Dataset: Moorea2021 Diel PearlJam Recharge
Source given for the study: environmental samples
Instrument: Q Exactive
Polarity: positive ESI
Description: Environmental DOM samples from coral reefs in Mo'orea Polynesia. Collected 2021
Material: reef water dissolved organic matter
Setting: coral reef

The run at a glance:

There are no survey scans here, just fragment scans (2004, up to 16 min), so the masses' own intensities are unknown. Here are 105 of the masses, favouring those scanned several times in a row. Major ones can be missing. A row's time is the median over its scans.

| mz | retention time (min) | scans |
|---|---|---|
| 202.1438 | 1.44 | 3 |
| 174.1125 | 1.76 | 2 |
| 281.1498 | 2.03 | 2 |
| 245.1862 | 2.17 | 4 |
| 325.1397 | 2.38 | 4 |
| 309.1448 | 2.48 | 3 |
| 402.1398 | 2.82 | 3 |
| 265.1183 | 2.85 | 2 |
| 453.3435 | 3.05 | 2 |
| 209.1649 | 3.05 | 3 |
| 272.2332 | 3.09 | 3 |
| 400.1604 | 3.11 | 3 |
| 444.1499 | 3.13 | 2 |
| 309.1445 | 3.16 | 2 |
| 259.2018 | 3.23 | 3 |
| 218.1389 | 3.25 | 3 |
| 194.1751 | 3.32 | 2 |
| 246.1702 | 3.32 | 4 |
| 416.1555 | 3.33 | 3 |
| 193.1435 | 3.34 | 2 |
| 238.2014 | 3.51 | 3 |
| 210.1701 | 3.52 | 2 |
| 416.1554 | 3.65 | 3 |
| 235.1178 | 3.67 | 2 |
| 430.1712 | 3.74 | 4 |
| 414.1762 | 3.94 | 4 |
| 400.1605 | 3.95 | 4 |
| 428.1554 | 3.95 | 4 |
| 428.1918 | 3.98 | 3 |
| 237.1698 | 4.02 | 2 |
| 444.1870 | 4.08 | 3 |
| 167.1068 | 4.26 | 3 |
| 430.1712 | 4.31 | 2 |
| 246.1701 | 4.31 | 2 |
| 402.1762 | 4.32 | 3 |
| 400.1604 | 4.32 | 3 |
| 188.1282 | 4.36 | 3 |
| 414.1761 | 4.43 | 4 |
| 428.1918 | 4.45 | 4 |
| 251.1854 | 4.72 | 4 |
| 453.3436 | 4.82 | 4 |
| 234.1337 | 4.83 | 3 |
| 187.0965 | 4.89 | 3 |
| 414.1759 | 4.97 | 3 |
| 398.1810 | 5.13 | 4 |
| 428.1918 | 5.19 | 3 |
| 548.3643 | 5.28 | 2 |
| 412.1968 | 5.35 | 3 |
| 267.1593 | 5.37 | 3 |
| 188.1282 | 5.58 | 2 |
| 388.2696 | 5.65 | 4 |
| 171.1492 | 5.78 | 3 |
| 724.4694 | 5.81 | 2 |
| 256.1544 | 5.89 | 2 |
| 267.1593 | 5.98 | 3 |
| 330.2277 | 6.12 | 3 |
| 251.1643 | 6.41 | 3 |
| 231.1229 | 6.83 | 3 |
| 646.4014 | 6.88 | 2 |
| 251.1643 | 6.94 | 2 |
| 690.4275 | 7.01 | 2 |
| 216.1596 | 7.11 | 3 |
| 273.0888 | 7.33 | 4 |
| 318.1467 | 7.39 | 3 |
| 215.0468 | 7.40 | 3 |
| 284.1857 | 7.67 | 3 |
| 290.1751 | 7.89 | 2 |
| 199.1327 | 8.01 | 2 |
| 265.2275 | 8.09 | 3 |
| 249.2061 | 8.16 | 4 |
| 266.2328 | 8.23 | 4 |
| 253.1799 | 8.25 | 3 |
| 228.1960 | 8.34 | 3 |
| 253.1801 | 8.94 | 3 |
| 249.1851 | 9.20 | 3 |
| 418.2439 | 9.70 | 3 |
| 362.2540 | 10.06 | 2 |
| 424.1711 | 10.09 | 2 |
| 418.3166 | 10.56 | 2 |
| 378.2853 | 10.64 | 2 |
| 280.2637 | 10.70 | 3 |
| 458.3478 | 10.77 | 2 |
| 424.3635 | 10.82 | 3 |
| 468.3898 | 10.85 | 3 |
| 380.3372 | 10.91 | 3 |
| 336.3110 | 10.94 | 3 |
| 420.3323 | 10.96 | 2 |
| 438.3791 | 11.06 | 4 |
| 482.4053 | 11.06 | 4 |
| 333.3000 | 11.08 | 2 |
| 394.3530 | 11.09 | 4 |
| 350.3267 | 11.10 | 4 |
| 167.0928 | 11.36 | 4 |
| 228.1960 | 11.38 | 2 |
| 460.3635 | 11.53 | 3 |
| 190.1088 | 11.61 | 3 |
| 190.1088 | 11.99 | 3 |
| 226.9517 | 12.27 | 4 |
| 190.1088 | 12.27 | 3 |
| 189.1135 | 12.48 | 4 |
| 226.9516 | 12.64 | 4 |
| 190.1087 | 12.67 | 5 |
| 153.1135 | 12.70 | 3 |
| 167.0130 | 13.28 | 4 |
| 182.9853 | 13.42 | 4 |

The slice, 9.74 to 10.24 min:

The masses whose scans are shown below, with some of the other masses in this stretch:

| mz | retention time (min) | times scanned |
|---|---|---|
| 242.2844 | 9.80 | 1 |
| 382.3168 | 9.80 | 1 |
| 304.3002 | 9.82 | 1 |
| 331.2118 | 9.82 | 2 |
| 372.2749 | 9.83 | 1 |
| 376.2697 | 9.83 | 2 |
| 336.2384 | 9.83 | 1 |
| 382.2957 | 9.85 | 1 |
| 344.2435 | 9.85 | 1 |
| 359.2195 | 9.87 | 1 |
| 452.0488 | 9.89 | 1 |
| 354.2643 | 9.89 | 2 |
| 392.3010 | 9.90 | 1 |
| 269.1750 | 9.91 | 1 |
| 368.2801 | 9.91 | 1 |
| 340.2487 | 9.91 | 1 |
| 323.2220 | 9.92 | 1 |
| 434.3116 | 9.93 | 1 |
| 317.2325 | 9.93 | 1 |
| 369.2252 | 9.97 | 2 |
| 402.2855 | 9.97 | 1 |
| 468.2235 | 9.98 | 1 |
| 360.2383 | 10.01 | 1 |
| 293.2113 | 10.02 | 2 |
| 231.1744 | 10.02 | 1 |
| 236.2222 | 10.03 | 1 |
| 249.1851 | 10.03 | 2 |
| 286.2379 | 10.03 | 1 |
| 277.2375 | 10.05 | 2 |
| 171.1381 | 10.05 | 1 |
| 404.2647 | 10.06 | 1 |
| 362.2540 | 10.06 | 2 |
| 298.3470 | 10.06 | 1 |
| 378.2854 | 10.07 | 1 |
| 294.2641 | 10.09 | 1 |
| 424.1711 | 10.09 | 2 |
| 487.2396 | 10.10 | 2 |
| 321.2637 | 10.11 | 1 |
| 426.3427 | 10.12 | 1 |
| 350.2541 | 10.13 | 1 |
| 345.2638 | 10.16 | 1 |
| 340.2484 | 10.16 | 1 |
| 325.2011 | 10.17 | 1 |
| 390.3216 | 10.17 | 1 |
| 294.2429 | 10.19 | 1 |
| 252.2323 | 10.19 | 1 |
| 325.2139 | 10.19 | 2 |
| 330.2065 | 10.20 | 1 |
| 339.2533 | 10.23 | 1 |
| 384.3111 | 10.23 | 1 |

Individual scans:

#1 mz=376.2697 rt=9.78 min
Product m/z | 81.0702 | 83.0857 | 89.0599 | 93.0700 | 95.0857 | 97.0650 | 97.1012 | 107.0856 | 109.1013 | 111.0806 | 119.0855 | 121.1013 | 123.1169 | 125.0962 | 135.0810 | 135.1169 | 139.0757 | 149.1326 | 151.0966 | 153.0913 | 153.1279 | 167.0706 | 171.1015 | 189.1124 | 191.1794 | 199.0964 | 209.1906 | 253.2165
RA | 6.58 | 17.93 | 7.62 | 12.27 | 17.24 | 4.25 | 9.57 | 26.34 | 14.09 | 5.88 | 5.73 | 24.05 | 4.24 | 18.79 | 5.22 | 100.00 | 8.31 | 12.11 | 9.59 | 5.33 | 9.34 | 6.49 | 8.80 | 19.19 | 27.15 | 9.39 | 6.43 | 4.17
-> C19H38NO6+; most likely C19H34O6 as [M+NH4]+. No structure assigned. Estimated probability 0.70.

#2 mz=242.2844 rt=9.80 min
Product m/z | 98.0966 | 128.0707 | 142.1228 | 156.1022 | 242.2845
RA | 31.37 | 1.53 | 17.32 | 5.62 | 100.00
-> Composition C16H36N+; not identified further.

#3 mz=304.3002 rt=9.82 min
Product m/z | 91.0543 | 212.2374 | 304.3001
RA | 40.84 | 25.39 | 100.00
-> [M]+ of C21H38N: Benzododecinium, CCCCCCCCCCCC[N+](C)(C)Cc1ccccc1, or an isomer much like it. Estimated probability 0.97. Class: Benzene and substituted derivatives.

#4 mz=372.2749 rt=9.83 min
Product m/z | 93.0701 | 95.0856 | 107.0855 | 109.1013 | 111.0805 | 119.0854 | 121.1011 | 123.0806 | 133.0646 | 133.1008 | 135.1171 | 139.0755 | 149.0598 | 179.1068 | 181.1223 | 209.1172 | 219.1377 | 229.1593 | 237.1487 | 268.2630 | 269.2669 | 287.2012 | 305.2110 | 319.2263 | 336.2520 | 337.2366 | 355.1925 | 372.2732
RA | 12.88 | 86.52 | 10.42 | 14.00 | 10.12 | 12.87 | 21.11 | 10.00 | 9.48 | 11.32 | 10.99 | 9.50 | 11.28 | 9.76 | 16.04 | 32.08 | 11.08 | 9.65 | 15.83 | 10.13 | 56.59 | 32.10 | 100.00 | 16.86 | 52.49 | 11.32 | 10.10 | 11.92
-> Tentative composition C20H38NO5+. Estimated probability 0.81.

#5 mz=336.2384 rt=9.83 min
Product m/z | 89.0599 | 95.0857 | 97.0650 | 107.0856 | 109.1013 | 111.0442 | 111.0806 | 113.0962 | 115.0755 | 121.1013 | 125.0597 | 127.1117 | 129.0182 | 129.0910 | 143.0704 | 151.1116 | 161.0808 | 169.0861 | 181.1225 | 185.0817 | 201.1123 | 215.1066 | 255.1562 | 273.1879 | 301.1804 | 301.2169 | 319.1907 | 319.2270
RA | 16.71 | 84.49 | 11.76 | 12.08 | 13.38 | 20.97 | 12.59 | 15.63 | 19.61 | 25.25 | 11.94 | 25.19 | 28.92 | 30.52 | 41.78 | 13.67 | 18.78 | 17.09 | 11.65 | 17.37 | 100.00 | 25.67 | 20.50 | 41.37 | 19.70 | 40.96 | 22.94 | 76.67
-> Composition C16H34NO6+; not identified further. A better scan would help confirm this. Estimated probability 0.97.

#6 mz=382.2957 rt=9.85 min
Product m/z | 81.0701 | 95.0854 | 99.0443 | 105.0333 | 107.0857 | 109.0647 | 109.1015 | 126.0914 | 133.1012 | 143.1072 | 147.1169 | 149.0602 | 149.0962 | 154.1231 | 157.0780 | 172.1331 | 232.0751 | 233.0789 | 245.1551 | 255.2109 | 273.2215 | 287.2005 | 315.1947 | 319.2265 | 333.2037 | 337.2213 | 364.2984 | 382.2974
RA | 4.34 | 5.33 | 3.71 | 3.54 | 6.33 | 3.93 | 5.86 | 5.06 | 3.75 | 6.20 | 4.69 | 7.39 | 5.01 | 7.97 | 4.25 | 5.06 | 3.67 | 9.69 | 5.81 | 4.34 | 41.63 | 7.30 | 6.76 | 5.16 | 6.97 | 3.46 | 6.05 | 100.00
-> C22H40NO4+; most likely C22H36O4 as [M+NH4]+. No structure assigned. Estimated probability 0.82.

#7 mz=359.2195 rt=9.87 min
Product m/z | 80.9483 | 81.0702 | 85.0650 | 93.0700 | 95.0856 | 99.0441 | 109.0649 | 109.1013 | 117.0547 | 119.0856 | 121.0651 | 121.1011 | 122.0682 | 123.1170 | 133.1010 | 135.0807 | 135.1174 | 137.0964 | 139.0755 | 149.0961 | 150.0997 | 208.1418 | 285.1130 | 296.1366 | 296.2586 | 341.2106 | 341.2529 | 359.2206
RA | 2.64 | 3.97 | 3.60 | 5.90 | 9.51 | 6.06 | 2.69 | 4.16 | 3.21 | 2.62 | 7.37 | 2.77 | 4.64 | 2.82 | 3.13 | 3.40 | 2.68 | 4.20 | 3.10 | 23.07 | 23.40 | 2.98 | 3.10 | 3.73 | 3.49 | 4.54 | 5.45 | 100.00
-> Tentative composition C20H32NaO4+. A better scan would help confirm this. Estimated probability 0.83.
Ranked candidates for C20H32O4 [M+Na]+: Prostaglandin A1, CCCCCC(O)C=CC1C=CC(=O)C1CCCCCCC(=O)O: 17%; other: 83%

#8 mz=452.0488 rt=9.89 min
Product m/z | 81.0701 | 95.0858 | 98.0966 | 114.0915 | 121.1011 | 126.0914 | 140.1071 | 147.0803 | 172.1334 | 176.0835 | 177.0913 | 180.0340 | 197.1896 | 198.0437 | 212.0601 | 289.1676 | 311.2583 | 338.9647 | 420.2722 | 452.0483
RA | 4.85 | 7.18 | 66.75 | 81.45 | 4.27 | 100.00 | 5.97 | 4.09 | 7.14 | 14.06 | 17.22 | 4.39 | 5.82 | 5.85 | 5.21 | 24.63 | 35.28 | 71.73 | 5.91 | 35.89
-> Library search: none. No confident formula. Low-mass fragments fit 172.1334 C9H18NO2+, 126.0914 C7H12NO+, 114.0915 C6H12NO+, 98.0966 C6H12N+, 95.0858 C7H11+.

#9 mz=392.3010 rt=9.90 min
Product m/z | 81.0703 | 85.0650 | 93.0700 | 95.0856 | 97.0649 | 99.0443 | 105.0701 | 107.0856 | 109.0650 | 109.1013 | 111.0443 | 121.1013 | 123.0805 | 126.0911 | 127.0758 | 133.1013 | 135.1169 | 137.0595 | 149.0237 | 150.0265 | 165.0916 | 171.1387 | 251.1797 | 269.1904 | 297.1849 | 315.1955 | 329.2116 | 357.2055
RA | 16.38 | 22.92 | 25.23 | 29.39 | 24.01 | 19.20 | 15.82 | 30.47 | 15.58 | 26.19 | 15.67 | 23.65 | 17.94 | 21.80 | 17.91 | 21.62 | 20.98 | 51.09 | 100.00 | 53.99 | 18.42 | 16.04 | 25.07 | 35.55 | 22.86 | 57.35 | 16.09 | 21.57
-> Tentative composition C20H42NO6+. This ion alone may not settle the call. Estimated probability 0.77.

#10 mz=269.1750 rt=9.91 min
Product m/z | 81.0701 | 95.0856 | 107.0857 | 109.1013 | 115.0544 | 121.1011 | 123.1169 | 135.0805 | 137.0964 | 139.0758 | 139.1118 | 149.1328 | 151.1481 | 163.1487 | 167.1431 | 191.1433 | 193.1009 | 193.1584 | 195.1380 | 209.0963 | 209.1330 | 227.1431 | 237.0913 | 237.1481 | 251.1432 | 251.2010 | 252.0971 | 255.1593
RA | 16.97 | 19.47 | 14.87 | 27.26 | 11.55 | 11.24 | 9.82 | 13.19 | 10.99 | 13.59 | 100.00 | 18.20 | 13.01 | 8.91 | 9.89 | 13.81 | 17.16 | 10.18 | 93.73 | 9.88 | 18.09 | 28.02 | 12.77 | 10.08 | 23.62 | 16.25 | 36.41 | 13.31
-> Tentative composition C15H25O4+. A better scan would help confirm this. Estimated probability 0.87.

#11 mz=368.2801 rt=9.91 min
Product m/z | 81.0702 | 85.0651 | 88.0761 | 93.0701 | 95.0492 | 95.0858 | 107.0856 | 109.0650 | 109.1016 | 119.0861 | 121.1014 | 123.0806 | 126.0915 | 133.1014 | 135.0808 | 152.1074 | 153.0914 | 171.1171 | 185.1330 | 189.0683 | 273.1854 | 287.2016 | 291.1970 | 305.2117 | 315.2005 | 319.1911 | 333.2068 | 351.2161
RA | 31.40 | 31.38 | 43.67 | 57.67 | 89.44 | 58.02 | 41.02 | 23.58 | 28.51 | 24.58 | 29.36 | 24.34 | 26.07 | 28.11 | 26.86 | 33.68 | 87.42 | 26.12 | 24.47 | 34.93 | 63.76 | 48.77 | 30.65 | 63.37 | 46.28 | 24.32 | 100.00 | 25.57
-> Tentative composition C21H38NO4+. Estimated probability 0.89.

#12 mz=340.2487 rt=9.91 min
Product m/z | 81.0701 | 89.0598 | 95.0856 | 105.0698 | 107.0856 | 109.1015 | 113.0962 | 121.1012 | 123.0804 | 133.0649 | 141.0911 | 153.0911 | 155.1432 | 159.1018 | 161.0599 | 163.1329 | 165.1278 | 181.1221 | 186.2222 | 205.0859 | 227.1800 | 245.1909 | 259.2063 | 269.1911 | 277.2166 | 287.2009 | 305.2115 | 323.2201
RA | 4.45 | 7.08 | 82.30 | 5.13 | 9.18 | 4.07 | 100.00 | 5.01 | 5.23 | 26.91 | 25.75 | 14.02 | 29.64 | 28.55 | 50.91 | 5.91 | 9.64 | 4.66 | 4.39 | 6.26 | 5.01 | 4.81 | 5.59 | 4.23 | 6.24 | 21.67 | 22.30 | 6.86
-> C19H34NO4+; most likely C19H30O4 as [M+NH4]+. No structure assigned. Estimated probability 0.90.

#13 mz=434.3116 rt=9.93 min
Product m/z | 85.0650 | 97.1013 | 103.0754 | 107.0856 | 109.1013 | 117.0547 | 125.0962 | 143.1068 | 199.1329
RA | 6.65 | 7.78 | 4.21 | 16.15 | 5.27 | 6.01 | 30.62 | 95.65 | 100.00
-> C22H44NO7+; most likely C22H40O7 as [M+NH4]+. No structure assigned. Estimated probability 0.90.

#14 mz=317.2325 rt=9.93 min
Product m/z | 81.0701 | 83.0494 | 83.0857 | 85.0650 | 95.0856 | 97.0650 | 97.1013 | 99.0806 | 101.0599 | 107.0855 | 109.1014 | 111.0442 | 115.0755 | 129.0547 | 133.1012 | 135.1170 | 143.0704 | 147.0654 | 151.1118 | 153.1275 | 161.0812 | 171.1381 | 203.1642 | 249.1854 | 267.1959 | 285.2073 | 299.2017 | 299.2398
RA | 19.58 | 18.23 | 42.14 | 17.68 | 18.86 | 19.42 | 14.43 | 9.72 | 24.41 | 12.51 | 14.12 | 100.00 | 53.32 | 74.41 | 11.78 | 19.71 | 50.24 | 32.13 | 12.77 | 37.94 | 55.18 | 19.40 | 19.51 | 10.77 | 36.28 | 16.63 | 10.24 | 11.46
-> Tentatively 7-(10-hydroxydecoxy)-7-oxoheptanoic acid, O=C(O)CCCCCC(=O)OCCCCCCCCCCO or a related isomer (C17H32O5, [M+H]+). Estimated probability 0.52.
Ranked candidates for C17H32O5 [M+H]+: 7-(10-hydroxydecoxy)-7-oxoheptanoic acid, O=C(O)CCCCCC(=O)OCCCCCCCCCCO: 21%; other: 79%

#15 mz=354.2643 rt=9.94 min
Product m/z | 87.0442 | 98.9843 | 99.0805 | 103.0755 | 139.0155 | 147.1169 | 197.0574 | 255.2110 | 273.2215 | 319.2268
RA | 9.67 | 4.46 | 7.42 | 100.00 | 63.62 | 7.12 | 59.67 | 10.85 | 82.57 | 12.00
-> C20H36NO4+; most likely C20H32O4 as [M+NH4]+. No structure assigned. Estimated probability 0.99.

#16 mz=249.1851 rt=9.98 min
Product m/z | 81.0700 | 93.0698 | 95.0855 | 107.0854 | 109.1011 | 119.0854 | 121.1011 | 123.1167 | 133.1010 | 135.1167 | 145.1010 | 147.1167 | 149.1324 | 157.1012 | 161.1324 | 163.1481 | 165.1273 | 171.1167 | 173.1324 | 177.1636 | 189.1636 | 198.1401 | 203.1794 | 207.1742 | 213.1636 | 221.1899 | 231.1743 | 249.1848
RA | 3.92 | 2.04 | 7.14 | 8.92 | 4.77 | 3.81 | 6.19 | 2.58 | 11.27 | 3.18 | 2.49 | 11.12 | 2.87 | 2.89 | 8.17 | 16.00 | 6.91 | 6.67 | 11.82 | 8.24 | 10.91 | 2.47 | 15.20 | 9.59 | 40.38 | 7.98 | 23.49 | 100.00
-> Composition C16H25O2+; not identified further. Estimated probability 1.00.

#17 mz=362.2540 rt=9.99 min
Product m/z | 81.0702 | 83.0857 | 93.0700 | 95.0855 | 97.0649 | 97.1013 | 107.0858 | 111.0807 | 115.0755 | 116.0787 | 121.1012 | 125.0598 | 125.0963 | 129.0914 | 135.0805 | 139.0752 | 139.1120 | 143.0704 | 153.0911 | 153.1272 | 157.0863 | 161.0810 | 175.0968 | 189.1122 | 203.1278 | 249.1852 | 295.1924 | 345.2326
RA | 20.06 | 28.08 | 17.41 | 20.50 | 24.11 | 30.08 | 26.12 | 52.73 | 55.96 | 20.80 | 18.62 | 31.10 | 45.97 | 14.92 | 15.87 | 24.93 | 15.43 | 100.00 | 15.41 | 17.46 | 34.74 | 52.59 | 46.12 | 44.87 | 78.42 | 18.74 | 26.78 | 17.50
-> C18H36NO6+; most likely C18H32O6 as [M+NH4]+. No structure assigned. Estimated probability 0.93.

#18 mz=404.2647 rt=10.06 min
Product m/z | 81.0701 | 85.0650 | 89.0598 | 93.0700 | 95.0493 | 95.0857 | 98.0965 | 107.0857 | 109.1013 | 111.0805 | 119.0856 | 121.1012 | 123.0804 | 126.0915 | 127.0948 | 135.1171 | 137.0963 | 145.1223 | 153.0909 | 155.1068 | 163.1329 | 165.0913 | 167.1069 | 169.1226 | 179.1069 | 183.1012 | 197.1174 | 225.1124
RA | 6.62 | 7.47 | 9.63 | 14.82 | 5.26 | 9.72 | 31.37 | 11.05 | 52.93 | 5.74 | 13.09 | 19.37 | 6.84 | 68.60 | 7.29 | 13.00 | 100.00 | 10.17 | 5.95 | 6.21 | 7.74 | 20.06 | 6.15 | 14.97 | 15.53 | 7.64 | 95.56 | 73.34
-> Composition C20H38NO7+; not identified further. Estimated probability 0.97.

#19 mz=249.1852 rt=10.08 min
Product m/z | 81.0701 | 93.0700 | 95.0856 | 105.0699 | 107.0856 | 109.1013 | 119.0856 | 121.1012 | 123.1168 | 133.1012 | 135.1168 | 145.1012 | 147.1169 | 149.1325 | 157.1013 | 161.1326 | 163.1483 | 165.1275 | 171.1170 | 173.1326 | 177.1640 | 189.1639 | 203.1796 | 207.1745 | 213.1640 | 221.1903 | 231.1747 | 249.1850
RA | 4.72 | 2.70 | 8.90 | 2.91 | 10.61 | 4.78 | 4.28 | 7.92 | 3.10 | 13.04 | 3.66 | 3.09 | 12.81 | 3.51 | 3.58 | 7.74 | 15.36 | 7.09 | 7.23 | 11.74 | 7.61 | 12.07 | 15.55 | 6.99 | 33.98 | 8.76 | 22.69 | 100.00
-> Composition C16H25O2+; not identified further. Estimated probability 1.00.

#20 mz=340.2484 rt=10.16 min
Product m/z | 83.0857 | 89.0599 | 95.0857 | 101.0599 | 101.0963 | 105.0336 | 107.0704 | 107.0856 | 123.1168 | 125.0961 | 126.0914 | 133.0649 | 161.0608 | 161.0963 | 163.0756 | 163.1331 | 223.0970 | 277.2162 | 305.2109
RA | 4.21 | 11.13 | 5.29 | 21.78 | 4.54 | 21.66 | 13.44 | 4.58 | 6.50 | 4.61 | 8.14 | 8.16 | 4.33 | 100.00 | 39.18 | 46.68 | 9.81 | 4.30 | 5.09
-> Composition C19H34NO4+; not identified further. Estimated probability 1.00.

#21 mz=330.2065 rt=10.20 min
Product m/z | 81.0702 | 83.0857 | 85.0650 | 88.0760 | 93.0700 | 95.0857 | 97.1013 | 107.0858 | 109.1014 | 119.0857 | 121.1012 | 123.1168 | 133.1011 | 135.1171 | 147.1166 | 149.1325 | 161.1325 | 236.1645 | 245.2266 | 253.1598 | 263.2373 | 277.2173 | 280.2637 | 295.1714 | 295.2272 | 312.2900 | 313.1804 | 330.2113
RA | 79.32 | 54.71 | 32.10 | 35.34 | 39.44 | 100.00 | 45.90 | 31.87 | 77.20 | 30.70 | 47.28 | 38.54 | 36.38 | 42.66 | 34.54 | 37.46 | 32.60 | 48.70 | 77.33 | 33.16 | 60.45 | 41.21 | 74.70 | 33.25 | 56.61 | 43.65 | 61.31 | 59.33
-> Tentative composition C20H28NO3+. Estimated probability 0.60.

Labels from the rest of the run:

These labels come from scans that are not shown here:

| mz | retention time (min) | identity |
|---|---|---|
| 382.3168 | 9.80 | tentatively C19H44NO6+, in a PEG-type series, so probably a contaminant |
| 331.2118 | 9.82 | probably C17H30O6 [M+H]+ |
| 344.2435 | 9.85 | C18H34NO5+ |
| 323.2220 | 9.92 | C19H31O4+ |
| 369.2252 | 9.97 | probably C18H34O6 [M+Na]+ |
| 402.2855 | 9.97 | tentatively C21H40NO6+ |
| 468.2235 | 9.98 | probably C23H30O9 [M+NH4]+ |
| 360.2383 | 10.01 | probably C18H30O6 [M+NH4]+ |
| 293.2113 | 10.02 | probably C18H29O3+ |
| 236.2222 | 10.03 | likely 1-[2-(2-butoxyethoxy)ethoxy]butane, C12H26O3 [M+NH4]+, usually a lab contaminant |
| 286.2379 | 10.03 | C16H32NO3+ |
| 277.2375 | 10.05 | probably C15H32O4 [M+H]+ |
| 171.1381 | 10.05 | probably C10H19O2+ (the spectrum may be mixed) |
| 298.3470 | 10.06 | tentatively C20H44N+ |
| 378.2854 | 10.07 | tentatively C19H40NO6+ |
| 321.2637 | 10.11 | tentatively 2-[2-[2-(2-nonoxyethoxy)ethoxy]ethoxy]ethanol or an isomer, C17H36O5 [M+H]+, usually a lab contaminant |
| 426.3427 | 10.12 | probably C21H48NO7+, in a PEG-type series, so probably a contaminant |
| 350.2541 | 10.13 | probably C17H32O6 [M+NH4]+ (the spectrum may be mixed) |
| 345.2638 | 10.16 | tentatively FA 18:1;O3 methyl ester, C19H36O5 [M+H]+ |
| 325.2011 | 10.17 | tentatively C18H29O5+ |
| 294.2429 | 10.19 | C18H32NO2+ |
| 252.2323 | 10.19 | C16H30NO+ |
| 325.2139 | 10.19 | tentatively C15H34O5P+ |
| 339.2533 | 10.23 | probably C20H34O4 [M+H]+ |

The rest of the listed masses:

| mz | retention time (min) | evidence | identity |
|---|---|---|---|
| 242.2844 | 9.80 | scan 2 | probably C16H36N+ |
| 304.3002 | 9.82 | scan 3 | Benzododecinium or an isomer, C21H38N [M]+, usually a lab contaminant |
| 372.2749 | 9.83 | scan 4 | tentatively C20H38NO5+ |
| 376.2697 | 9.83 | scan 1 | probably C19H34O6 [M+NH4]+ |
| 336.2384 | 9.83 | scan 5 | probably C16H34NO6+ |
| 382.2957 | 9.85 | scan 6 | probably C22H36O4 [M+NH4]+ |
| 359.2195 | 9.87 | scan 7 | tentatively C20H32NaO4+ |
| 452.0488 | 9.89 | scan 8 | unknown |
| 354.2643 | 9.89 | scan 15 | probably C20H32O4 [M+NH4]+ |
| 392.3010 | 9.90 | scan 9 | tentatively C20H42NO6+ |
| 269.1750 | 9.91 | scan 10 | tentatively C15H25O4+ |
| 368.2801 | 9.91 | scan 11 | tentatively C21H38NO4+ |
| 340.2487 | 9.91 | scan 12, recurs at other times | probably C19H30O4 [M+NH4]+ (perhaps background, or a peak's tail) |
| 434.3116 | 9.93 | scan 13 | probably C22H40O7 [M+NH4]+ |
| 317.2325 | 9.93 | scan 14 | tentatively 7-(10-hydroxydecoxy)-7-oxoheptanoic acid or an isomer, C17H32O5 [M+H]+ |
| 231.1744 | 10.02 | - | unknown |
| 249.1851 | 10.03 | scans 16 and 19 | C16H25O2+ |
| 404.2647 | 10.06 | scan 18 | C20H38NO7+ |
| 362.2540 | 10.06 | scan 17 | probably C18H32O6 [M+NH4]+ |
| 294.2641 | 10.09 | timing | probably [M+NH4]+ of the molecule that gives 277.2375 (C15H32O4) |
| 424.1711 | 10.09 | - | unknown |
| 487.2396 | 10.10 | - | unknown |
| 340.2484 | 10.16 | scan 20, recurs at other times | C19H34NO4+ (perhaps background, or a peak's tail) |
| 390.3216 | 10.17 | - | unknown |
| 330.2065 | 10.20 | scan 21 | tentatively C20H28NO3+ |
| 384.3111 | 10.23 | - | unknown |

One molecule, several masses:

- At 10.05 min, 2 masses probably come from one molecule, C15H32O4: 277.2375 [M+H]+ and 294.2641 [M+NH4]+.